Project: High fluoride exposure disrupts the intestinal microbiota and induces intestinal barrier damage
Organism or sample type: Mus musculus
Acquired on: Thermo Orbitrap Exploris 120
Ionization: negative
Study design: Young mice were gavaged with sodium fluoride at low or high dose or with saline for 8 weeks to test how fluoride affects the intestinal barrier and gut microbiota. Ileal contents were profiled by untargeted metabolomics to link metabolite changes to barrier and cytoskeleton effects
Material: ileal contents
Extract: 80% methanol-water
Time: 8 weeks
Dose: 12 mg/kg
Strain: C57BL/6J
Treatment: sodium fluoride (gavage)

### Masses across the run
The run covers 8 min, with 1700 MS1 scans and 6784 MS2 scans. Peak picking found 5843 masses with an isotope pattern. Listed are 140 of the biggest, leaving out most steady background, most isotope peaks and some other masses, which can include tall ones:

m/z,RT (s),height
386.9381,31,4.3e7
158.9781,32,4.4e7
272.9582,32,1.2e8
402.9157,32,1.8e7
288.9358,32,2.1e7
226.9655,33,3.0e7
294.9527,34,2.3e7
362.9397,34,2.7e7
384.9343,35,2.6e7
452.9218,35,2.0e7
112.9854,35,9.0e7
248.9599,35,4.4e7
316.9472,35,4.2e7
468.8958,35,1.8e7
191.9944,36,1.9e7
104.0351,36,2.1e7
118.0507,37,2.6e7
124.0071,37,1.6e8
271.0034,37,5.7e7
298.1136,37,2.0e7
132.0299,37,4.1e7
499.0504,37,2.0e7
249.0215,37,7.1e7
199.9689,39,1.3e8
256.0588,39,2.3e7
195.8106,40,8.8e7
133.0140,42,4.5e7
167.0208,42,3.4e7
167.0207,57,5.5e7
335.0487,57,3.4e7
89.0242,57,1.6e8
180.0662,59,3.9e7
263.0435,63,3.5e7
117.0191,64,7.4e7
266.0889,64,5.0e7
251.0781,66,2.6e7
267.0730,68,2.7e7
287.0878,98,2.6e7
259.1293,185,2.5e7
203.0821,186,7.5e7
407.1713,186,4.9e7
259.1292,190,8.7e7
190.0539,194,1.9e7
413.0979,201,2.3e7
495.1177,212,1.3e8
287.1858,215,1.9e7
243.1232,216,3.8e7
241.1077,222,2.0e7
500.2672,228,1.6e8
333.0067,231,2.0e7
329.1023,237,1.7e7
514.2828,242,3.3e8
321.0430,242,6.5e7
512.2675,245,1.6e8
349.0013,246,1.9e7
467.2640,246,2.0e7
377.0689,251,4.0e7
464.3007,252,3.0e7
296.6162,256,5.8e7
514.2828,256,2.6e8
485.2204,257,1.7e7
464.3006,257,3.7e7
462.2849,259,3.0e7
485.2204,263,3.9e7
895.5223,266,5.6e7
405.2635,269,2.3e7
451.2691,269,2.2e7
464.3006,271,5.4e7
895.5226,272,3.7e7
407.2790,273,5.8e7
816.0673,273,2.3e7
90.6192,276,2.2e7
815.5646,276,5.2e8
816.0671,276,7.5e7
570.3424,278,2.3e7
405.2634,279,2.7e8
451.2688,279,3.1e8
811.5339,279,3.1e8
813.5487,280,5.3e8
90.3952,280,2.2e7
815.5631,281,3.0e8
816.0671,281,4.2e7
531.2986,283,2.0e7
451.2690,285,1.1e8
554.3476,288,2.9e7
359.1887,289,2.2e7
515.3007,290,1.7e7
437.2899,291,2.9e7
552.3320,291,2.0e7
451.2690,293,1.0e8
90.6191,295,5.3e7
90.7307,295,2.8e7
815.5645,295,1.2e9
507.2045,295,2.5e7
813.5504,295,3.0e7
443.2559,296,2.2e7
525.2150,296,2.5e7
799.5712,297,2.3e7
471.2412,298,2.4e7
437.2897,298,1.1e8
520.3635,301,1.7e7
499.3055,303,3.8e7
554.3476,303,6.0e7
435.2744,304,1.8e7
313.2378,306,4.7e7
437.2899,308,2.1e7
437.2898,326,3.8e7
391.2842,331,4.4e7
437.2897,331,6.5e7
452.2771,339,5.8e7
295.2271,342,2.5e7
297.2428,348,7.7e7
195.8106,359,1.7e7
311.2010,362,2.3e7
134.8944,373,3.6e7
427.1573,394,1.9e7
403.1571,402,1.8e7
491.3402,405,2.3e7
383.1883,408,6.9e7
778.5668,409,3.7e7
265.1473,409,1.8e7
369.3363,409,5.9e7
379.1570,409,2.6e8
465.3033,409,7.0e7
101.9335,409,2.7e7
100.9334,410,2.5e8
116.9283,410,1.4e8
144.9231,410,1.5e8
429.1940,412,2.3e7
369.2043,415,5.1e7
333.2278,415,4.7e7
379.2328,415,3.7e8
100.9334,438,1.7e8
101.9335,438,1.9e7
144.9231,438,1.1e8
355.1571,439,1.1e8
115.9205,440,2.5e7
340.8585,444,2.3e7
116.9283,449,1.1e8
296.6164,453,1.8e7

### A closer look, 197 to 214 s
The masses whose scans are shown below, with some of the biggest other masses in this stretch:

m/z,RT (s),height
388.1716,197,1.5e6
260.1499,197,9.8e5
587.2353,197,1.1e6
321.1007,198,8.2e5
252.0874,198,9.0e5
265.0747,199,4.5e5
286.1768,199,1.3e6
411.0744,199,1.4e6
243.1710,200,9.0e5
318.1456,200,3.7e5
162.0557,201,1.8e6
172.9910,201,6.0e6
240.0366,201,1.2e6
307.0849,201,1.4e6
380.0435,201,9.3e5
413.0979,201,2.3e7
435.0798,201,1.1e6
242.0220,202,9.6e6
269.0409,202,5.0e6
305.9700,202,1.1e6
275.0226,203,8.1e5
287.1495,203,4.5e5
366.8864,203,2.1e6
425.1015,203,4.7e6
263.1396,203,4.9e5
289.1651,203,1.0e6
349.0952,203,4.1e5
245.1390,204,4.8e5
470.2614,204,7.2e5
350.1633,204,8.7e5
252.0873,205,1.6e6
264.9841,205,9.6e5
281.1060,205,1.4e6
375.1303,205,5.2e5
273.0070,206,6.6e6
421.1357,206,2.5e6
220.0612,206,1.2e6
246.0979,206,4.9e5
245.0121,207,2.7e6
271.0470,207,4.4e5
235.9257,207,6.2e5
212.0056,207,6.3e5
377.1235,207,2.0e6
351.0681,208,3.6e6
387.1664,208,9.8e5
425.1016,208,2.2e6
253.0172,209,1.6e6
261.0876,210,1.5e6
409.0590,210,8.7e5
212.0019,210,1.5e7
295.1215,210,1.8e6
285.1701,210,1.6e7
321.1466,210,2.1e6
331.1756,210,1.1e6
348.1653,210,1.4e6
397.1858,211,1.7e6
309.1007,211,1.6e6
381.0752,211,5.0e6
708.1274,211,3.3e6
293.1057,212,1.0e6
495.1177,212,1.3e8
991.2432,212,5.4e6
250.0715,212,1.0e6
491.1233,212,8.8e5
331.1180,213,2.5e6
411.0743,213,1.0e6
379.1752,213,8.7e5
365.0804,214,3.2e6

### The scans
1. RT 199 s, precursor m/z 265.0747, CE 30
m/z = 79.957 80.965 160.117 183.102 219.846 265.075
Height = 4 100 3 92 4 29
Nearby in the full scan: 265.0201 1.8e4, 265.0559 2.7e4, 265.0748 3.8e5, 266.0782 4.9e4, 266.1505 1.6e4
Ion formula C10H17O6S-; adduct and structure open. (p = 0.99).
Peak assignments:
m/z 80.965 HO3S-
m/z 183.102 C10H15O3- (H2O3S lost)
m/z 265.075 precursor

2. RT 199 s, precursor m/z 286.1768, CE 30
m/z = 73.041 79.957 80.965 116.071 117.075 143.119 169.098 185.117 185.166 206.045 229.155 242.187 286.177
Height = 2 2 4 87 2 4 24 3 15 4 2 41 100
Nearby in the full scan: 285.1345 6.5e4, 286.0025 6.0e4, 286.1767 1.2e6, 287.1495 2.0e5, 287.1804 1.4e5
Ion formula C13H24N3O4-; adduct and structure open. (p = 1.00).
Peak assignments:
m/z 116.071 C5H10NO2-
m/z 143.119 C7H15N2O-
m/z 169.098 C8H13N2O2-
m/z 185.166 C10H21N2O-
m/z 242.187 C12H24N3O2- (CO2 lost)
m/z 286.177 precursor

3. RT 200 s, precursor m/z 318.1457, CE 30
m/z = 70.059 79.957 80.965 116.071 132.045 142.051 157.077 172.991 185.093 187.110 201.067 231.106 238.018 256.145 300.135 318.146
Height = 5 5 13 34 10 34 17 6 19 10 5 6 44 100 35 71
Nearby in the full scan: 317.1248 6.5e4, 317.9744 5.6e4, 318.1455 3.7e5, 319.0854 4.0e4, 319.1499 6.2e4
Ion C16H20N3O4-, likely [M-H]- of C16H21N3O4; structure open. (p = 0.96). Likely class: Carboxylic acids and derivatives.
Ranked candidates for C16H21N3O4 [M-H]-:
CC(C)C(NC(=O)C(N)CC1C(=O)Nc2ccccc21)C(=O)O 0.10
something else 0.90
Peak assignments:
m/z 116.071 C5H10NO2-
m/z 132.045 C8H6NO-
m/z 142.051 C6H8NO3-
m/z 157.077 C10H9N2-
m/z 185.093 C8H13N2O3-
m/z 201.067 C11H9N2O2-
m/z 256.145 C15H18N3O- (CH2O3 lost)
m/z 300.135 C16H18N3O3- (H2O lost)
m/z 318.146 precursor

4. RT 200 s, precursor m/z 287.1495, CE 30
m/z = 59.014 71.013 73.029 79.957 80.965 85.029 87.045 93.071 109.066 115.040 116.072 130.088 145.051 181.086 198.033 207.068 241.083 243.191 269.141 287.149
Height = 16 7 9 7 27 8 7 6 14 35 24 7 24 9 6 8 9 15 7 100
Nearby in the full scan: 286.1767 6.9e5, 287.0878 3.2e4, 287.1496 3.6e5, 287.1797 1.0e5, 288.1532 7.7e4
Tentative composition C14H23O6-. (p = 0.79).
Peak assignments:
m/z 59.014 C2H3O2-
m/z 71.013 C3H3O2-
m/z 73.029 C3H5O2-
m/z 85.029 C4H5O2-
m/z 87.045 C4H7O2-
m/z 93.071 C7H9-
m/z 109.066 C7H9O-
m/z 115.040 C5H7O3-
m/z 145.051 C6H9O4-
m/z 181.086 C10H13O3-
m/z 287.149 precursor

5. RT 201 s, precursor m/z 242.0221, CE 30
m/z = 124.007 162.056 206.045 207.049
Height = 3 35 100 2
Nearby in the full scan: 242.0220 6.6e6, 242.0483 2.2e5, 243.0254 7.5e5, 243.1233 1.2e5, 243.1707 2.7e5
Ion formula C10H9ClNO4-; adduct and structure open. (p = 0.99).
Peak assignments:
m/z 162.056 C9H8NO2- (CHClO2 lost)
m/z 206.045 C10H8NO4- (HCl lost)

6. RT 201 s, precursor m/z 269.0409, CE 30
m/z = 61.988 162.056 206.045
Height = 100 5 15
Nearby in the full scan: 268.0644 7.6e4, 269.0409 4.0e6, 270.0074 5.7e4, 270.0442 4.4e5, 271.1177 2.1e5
Elutes with scan 5, and the two masses fit one molecule, C10H9NO4, as [M+Cl]- there and [M+NO3]- here. So this ion is probably C10H9N2O7-.
Peak assignments:
m/z 162.056 C9H8NO2-

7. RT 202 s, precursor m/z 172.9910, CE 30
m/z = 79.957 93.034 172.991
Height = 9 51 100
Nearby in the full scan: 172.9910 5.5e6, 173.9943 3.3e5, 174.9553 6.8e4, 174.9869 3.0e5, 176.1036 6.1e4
C6H6O4S, seen as [M-H]-; assigned to Phenylsulfate, O=S(=O)(O)Oc1ccccc1. (p = 0.91).
Ranked candidates for C6H6O4S [M-H]-:
Phenylsulfate, O=S(=O)(O)Oc1ccccc1 0.91
something else 0.09
Peak assignments:
m/z 93.034 C6H5O- (piece *Oc1ccccc1)
m/z 172.991 precursor

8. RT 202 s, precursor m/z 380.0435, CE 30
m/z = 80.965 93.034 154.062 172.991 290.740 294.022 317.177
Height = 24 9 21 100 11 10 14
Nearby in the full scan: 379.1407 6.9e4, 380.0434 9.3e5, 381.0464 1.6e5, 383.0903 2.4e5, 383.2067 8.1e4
Candidate ion formulas, none certain: C16H14NO8S-, score 0.38.

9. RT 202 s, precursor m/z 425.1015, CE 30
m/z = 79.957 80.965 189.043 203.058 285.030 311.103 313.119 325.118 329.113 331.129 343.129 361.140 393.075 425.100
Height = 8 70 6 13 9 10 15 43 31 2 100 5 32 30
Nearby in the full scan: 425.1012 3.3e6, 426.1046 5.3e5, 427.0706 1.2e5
Ion C18H21N2O8S-, likely [M-H]- of C18H22N2O8S; structure open. (p = 0.95).
Peak assignments:
m/z 80.965 HO3S-
m/z 203.058 C11H9NO3-•
m/z 311.103 C17H15N2O4-
m/z 313.119 C17H17N2O4-
m/z 325.118 C18H17N2O4-
m/z 329.113 C17H17N2O5- (CH4O3S lost)
m/z 343.129 C18H19N2O5- (H2O3S lost)
m/z 361.140 C18H21N2O6- (O2S lost)
m/z 393.075 C17H17N2O7S- (CH4O lost)
m/z 425.100 precursor

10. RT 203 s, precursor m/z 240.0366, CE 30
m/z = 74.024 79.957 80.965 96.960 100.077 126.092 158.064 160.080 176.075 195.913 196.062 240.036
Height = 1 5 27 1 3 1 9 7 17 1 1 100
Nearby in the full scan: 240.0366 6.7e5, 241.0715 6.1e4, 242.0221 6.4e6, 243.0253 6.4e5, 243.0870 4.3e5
Ion formula C7H14NO4S2-; adduct and structure open. (p = 1.00).
Peak assignments:
m/z 80.965 HO3S-
m/z 100.077 C5H10NO-
m/z 126.092 C7H12NO-
m/z 158.064 C7H12NOS- (H2O3S lost)
m/z 160.080 C7H14NOS- (SO3 lost)
m/z 176.075 C7H14NO2S- (O2S lost)
m/z 240.036 precursor

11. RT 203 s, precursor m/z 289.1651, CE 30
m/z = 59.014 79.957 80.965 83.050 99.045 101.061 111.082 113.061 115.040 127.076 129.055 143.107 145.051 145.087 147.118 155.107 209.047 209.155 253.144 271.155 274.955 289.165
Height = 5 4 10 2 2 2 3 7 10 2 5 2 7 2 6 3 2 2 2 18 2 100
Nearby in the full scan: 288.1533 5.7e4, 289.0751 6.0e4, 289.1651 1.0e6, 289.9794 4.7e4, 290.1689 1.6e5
Ion C14H25O6-, likely [M-H]- of C14H26O6; structure open. (p = 0.99).
Peak assignments:
m/z 59.014 C2H3O2-
m/z 83.050 C5H7O-
m/z 99.045 C5H7O2-
m/z 101.061 C5H9O2-
m/z 111.082 C7H11O-
m/z 113.061 C6H9O2-
m/z 115.040 C5H7O3-
m/z 127.076 C7H11O2-
m/z 129.055 C6H9O3-
m/z 143.107 C8H15O2-
m/z 145.051 C6H9O4-
m/z 145.087 C7H13O3-
m/z 147.118 C11H15-
m/z 155.107 C9H15O2-
m/z 209.155 C13H21O2- (CH4O4 lost)
m/z 253.144 C14H21O4- (2 H2O lost)
m/z 271.155 C14H23O5- (H2O lost)
m/z 289.165 precursor

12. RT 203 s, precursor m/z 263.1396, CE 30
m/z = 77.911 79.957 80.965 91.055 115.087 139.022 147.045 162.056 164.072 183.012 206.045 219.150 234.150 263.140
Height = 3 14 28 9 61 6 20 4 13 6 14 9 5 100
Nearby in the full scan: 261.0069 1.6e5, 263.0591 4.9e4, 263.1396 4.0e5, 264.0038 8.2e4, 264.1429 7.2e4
Ion formula C14H19N2O3-; adduct and structure open. (p = 1.00).
Peak assignments:
m/z 91.055 C7H7-
m/z 115.087 C5H11N2O-
m/z 147.045 C9H7O2-
m/z 162.056 C9H8NO2-
m/z 164.072 C9H10NO2- (C5H9NO lost)
m/z 219.150 C13H19N2O- (CO2 lost)
m/z 263.140 precursor

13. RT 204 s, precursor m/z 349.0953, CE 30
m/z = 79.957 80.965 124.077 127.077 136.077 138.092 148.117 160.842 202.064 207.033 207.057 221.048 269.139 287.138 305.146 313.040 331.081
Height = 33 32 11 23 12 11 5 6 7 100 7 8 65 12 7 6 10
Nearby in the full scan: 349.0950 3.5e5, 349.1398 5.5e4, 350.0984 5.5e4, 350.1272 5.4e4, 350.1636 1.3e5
Neutral losses: SO3 to 269.139. Candidate ion formulas, none certain: C14H21O8S-, score 0.45.

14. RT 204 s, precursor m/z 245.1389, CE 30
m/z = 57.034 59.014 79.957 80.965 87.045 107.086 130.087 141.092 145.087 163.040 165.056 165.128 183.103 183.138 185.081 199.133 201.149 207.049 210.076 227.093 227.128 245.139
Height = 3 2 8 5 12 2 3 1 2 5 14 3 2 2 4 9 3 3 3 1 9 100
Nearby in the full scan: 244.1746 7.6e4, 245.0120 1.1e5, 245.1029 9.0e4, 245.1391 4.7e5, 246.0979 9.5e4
Ion formula C12H21O5-; adduct and structure open. (p = 0.98).
Peak assignments:
m/z 57.034 C3H5O-
m/z 59.014 C2H3O2-
m/z 87.045 C4H7O2-
m/z 107.086 C8H11-
m/z 141.092 C8H13O2-
m/z 145.087 C7H13O3-
m/z 165.056 C9H9O3-
m/z 165.128 C11H17O- (CH4O4 lost)
m/z 183.103 C10H15O3- (C2H6O2 lost)
m/z 183.138 C11H19O2- (CH2O3 lost)
m/z 185.081 C9H13O4- (C3H8O lost)
m/z 199.133 C11H19O3- (CH2O2 lost)
m/z 201.149 C11H21O3- (CO2 lost)
m/z 227.128 C12H19O4- (H2O lost)
m/z 245.139 precursor

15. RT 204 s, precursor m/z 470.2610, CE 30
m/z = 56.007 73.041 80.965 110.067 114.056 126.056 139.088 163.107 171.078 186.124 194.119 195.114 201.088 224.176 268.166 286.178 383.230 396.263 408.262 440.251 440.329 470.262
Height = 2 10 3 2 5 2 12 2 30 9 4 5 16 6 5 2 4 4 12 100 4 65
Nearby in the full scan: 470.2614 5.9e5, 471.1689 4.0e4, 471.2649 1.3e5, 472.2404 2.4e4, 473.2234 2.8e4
Ion C21H36N5O7-, likely [M-H]- of C21H37N5O7; structure open. (p = 0.99).
Peak assignments:
m/z 73.041 C2H5N2O-
m/z 114.056 C5H8NO2-
m/z 139.088 C7H11N2O-
m/z 171.078 C7H11N2O3-
m/z 186.124 C8H16N3O2-
m/z 195.114 C10H15N2O2-
m/z 201.088 C8H13N2O4-
m/z 224.176 C12H22N3O-
m/z 268.166 C13H22N3O3-
m/z 383.230 C18H31N4O5- (C3H5NO2 lost)
m/z 440.251 C20H34N5O6- (CH2O lost)
m/z 470.262 precursor

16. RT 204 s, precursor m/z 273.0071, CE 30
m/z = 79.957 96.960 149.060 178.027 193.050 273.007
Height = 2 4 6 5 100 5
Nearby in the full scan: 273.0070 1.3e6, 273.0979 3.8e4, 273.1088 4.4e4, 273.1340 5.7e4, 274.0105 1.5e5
Ion C10H9O7S-, likely [M-H]- of C10H10O7S; structure open. (p = 1.00).
Ranked candidates for C10H10O7S [M-H]-:
ferulic acid 4-sulfate, COc1cc(C=CC(=O)O)ccc1OS(=O)(=O)O 0.48
Isoferulic acid 3-sulfate, COc1ccc(C=CC(=O)O)cc1OS(=O)(=O)O 0.09
something else 0.43
Peak assignments:
m/z 149.060 C9H9O2-
m/z 193.050 C10H9O4- (SO3 lost)
m/z 273.007 precursor

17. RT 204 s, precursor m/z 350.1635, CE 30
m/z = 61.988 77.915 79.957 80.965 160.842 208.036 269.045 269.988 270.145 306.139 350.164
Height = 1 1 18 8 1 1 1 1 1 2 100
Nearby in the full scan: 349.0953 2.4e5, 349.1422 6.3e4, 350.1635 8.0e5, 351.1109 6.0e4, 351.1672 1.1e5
Candidate ion formulas, none certain: C15H28NO6S-, score 0.77. Top candidate: [M-H]- of C15H29NO6S.

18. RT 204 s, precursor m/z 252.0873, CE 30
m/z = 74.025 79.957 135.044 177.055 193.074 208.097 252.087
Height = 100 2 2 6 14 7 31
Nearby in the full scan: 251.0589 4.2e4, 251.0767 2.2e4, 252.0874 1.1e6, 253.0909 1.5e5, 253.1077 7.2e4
Ion C12H14NO5-, likely [M-H]- of C12H15NO5; structure open. (p = 1.00). Likely class: Carboxylic acids and derivatives.
Ranked candidates for C12H15NO5 [M-H]-:
2-[3-(3-hydroxy-4-methoxyphenyl)propanoylamino]acetic acid, COc1ccc(CCC(=O)NCC(=O)O)cc1O (in silico) 0.07
2-[3-(4-hydroxy-3-methoxyphenyl)propanoylamino]acetic acid, COc1cc(CCC(=O)NCC(=O)O)ccc1O (in silico) 0.04
something else 0.89
Peak assignments:
m/z 74.025 C2H4NO2-
m/z 177.055 C10H9O3- (C2H5NO2 lost)
m/z 193.074 C10H11NO3-•
m/z 208.097 C11H14NO3- (CO2 lost)
m/z 252.087 precursor

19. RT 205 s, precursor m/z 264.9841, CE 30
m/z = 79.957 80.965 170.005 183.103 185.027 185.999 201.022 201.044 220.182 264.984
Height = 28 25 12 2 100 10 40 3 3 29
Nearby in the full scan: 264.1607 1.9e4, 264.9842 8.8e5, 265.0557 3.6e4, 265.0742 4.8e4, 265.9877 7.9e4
Ion C8H9O6S2-, likely [M-H]- of C8H10O6S2; structure open. (p = 1.00).
Ranked candidates for C8H10O6S2 [M-H]-:
2-ethylbenzene-1,4-disulfonic acid, CCc1cc(S(=O)(=O)O)ccc1S(=O)(=O)O 0.24
5-ethylbenzene-1,3-disulfonic acid, CCc1cc(S(=O)(=O)O)cc(S(=O)(=O)O)c1 0.12
4-ethylbenzene-1,3-disulfonic acid, CCc1ccc(S(=O)(=O)O)cc1S(=O)(=O)O 0.06
something else 0.58
Peak assignments:
m/z 80.965 HO3S-
m/z 170.005 C7H6O3S-•
m/z 185.027 C8H9O3S- (SO3 lost)
m/z 201.022 C8H9O4S- (O2S lost)
m/z 264.984 precursor

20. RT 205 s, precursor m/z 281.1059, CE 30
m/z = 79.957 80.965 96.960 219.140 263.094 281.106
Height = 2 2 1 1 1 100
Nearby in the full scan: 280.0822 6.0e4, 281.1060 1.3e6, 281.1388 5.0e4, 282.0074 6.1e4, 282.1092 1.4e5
Ion formula C11H21O6S-; adduct and structure open. (p = 0.96).
Peak assignments:
m/z 80.965 HO3S-
m/z 96.960 HO4S-
m/z 263.094 C11H19O5S- (H2O lost)
m/z 281.106 precursor

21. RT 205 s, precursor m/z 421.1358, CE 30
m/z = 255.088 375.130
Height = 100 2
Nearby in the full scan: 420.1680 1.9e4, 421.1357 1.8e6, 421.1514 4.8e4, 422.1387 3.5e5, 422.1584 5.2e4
Ion formula C18H21N4O8-; adduct and structure open. (p = 1.00).
Peak assignments:
m/z 255.088 C13H11N4O2-

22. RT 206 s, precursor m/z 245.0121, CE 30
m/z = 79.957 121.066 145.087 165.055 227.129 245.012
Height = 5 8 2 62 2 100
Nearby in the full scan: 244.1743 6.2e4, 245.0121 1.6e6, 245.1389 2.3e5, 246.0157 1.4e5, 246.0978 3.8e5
Ion C9H9O6S-, likely [M-H]- of C9H10O6S; structure open. (p = 0.99).
Ranked candidates for C9H10O6S [M-H]-:
2-[4-(sulfooxy)phenyl]propanoic acid, CC(C(=O)O)c1ccc(OS(=O)(=O)O)cc1 0.13
3-[4-(sulfooxy)phenyl]propanoic acid, O=C(O)CCc1ccc(OS(=O)(=O)O)cc1 0.12
3-(3-Hydroxyphenyl)propionic acid sulfate, O=C(O)CCc1cccc(OS(=O)(=O)O)c1 0.11
something else 0.64
Peak assignments:
m/z 121.066 C8H9O-
m/z 165.055 C9H9O3- (SO3 lost)
m/z 245.012 precursor

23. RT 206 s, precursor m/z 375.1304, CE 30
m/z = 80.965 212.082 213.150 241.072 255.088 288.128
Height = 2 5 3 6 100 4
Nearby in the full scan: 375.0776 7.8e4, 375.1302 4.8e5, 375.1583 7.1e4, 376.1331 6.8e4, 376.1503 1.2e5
[M-H]- of C17H20N4O6, probably Riboflavin, Cc1cc2nc3c(=O)[nH]c(=O)nc-3n(CC(O)C(O)C(O)CO)c2cc1C. (p = 0.78).
Ranked candidates for C17H20N4O6 [M-H]-:
Riboflavin, Cc1cc2nc3c(=O)[nH]c(=O)nc-3n(CC(O)C(O)C(O)CO)c2cc1C 0.78
Cc1cc(CC(O)C(O)C(O)CO)c2nc3[nH]c(=O)[nH]c(=O)c3nc2c1C 0.07
Cc1cc2nc(-c3nnco3)c(=O)n(CC(O)C(O)C(O)CO)c2cc1C 0.04
something else 0.11
Peak assignments:
m/z 212.082 C12H10N3O-
m/z 241.072 C12H9N4O2- (piece *n1c2nc(=O)[nH]c(=O)c-2nc2cc(C)c(C)cc21)
m/z 255.088 C13H11N4O2- (piece *Cn1c2nc(=O)[nH]c(=O)c-2nc2cc(C)c(C)cc21)

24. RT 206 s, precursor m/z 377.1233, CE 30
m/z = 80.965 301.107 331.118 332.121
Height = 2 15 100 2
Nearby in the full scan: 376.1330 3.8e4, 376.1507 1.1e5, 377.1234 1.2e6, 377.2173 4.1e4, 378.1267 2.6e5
Ion formula C19H21O8-; adduct and structure open. (p = 1.00).
Peak assignments:
m/z 301.107 C17H17O5- (C2H4O3 lost)
m/z 331.118 C18H19O6- (CH2O2 lost)

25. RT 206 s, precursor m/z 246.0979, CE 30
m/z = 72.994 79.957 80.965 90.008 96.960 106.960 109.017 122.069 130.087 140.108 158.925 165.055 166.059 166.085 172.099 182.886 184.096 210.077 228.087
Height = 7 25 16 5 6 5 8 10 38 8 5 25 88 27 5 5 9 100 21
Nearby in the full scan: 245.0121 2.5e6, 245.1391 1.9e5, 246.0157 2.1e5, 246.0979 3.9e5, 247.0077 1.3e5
Ion formula C10H16NO6-; adduct and structure open. This ion alone may not settle the call. (p = 0.94).
Peak assignments:
m/z 72.994 C2HO3-
m/z 130.087 C6H12NO2-
m/z 140.108 C8H14NO-
m/z 165.055 C9H9O3-
m/z 210.077 C10H12NO4- (2 H2O lost)
m/z 228.087 C10H14NO5- (H2O lost)

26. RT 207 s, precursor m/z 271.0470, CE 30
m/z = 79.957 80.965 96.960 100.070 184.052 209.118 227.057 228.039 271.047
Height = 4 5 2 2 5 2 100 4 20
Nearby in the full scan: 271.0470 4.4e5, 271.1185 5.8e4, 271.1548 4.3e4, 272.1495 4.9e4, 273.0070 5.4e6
Ion C12H7N4O4-, likely [M-H]- of C12H8N4O4; structure open. (p = 0.98).
Peak assignments:
m/z 184.052 C10H6N3O- (C2HNO3 lost)
m/z 227.057 C11H7N4O2- (CO2 lost)
m/z 271.047 precursor

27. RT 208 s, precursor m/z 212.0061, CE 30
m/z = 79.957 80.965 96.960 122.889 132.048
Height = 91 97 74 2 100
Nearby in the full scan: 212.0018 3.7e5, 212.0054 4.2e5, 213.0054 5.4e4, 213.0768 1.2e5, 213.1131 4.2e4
Likely inorganic or metal-containing ion. (p = 0.80)

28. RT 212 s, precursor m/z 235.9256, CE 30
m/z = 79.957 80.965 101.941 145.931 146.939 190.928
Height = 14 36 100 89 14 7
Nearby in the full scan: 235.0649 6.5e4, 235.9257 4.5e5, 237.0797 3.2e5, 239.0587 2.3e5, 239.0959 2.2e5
Likely inorganic or metal-containing ion. (p = 0.80)

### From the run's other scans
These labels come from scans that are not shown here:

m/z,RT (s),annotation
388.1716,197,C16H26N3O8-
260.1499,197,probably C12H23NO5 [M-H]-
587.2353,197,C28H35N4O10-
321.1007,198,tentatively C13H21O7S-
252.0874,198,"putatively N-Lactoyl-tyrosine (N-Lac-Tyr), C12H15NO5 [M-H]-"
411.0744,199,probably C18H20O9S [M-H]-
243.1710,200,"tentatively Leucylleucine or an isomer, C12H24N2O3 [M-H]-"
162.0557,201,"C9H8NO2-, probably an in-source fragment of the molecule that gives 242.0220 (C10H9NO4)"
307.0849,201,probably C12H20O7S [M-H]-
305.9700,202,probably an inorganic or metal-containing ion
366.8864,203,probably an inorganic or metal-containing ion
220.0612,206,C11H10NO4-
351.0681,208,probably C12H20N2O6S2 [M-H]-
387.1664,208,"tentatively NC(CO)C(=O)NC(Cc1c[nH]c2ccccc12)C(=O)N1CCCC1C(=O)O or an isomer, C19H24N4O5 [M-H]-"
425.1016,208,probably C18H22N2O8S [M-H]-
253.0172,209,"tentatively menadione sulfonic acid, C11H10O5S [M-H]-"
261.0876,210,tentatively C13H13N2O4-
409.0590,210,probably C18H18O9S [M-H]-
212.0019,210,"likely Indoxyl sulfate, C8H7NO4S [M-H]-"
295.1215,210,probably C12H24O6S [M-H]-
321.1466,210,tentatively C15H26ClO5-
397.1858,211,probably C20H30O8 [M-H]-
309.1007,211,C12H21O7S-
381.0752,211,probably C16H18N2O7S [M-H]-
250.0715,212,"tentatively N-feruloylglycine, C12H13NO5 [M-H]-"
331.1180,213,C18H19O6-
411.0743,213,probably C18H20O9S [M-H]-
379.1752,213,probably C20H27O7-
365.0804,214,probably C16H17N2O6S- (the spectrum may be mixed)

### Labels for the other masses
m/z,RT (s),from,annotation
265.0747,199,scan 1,C10H17O6S-
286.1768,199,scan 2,C13H24N3O4-
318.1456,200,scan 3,probably C16H21N3O4 [M-H]-
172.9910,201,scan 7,"Phenylsulfate, C6H6O4S [M-H]-"
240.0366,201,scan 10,C7H14NO4S2-
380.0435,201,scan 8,no label
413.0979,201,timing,probably [2M-H]- of the molecule that gives 242.0220 (C10H9NO4)
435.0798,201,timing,probably [2M+Na-2H]- of the molecule that gives 242.0220 (C10H9NO4)
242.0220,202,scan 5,"C10H9ClNO4-, which with 269.0409, 413.0979, 435.0798 and 162.0557 fits [M+Cl]- of C10H9NO4"
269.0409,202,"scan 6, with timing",probably [M+NO3]- of the molecule that gives 242.0220 (C10H9NO4)
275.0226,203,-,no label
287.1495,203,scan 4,tentatively C14H23O6-
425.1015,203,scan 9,probably C18H22N2O8S [M-H]-
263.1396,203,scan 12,C14H19N2O3-
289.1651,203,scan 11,probably C14H26O6 [M-H]-
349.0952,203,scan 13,no label
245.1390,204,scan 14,C12H21O5-
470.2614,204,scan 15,probably C21H37N5O7 [M-H]-
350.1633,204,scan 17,no label
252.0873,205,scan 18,probably C12H15NO5 [M-H]-
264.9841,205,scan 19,probably C8H10O6S2 [M-H]-
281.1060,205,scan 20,C11H21O6S-
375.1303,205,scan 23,"likely Riboflavin, C17H20N4O6 [M-H]-"
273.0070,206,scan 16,probably C10H10O7S [M-H]-
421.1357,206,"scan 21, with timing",probably [M+HCOO]- of the molecule that gives 375.1303 (likely Riboflavin)
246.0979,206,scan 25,probably C10H16NO6-
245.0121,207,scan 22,probably C9H10O6S [M-H]-
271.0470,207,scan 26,probably C12H8N4O4 [M-H]-
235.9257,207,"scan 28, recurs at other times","probably an inorganic or metal-containing ion (perhaps background, or a peak's tail)"
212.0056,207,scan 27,probably an inorganic or metal-containing ion
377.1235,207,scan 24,C19H21O8-
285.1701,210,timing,probably [M-H]- of the molecule that gives 321.1466 (tentatively C15H26O5)
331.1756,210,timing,probably [M+HCOO]- of the molecule that gives 321.1466 (tentatively C15H26O5)
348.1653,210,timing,probably [M+NO3]- of the molecule that gives 321.1466 (tentatively C15H26O5)
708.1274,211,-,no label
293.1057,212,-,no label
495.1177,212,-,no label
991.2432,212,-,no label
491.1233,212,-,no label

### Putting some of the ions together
- At 202 s, 5 masses probably come from one molecule, C10H9NO4: 242.0220 [M+Cl]-, 269.0409 [M+NO3]-, 413.0979 [2M-H]-, 435.0798 [2M+Na-2H]- and 162.0557 fragment.
- At 205 s, 2 masses probably come from one molecule, likely Riboflavin (C17H20N4O6): 375.1303 [M-H]- and 421.1357 [M+HCOO]-.
- At 210 s, 4 masses probably come from one molecule, C15H26O5: 321.1466 [M+Cl]-, 285.1701 [M-H]-, 331.1756 [M+HCOO]- and 348.1653 [M+NO3]-.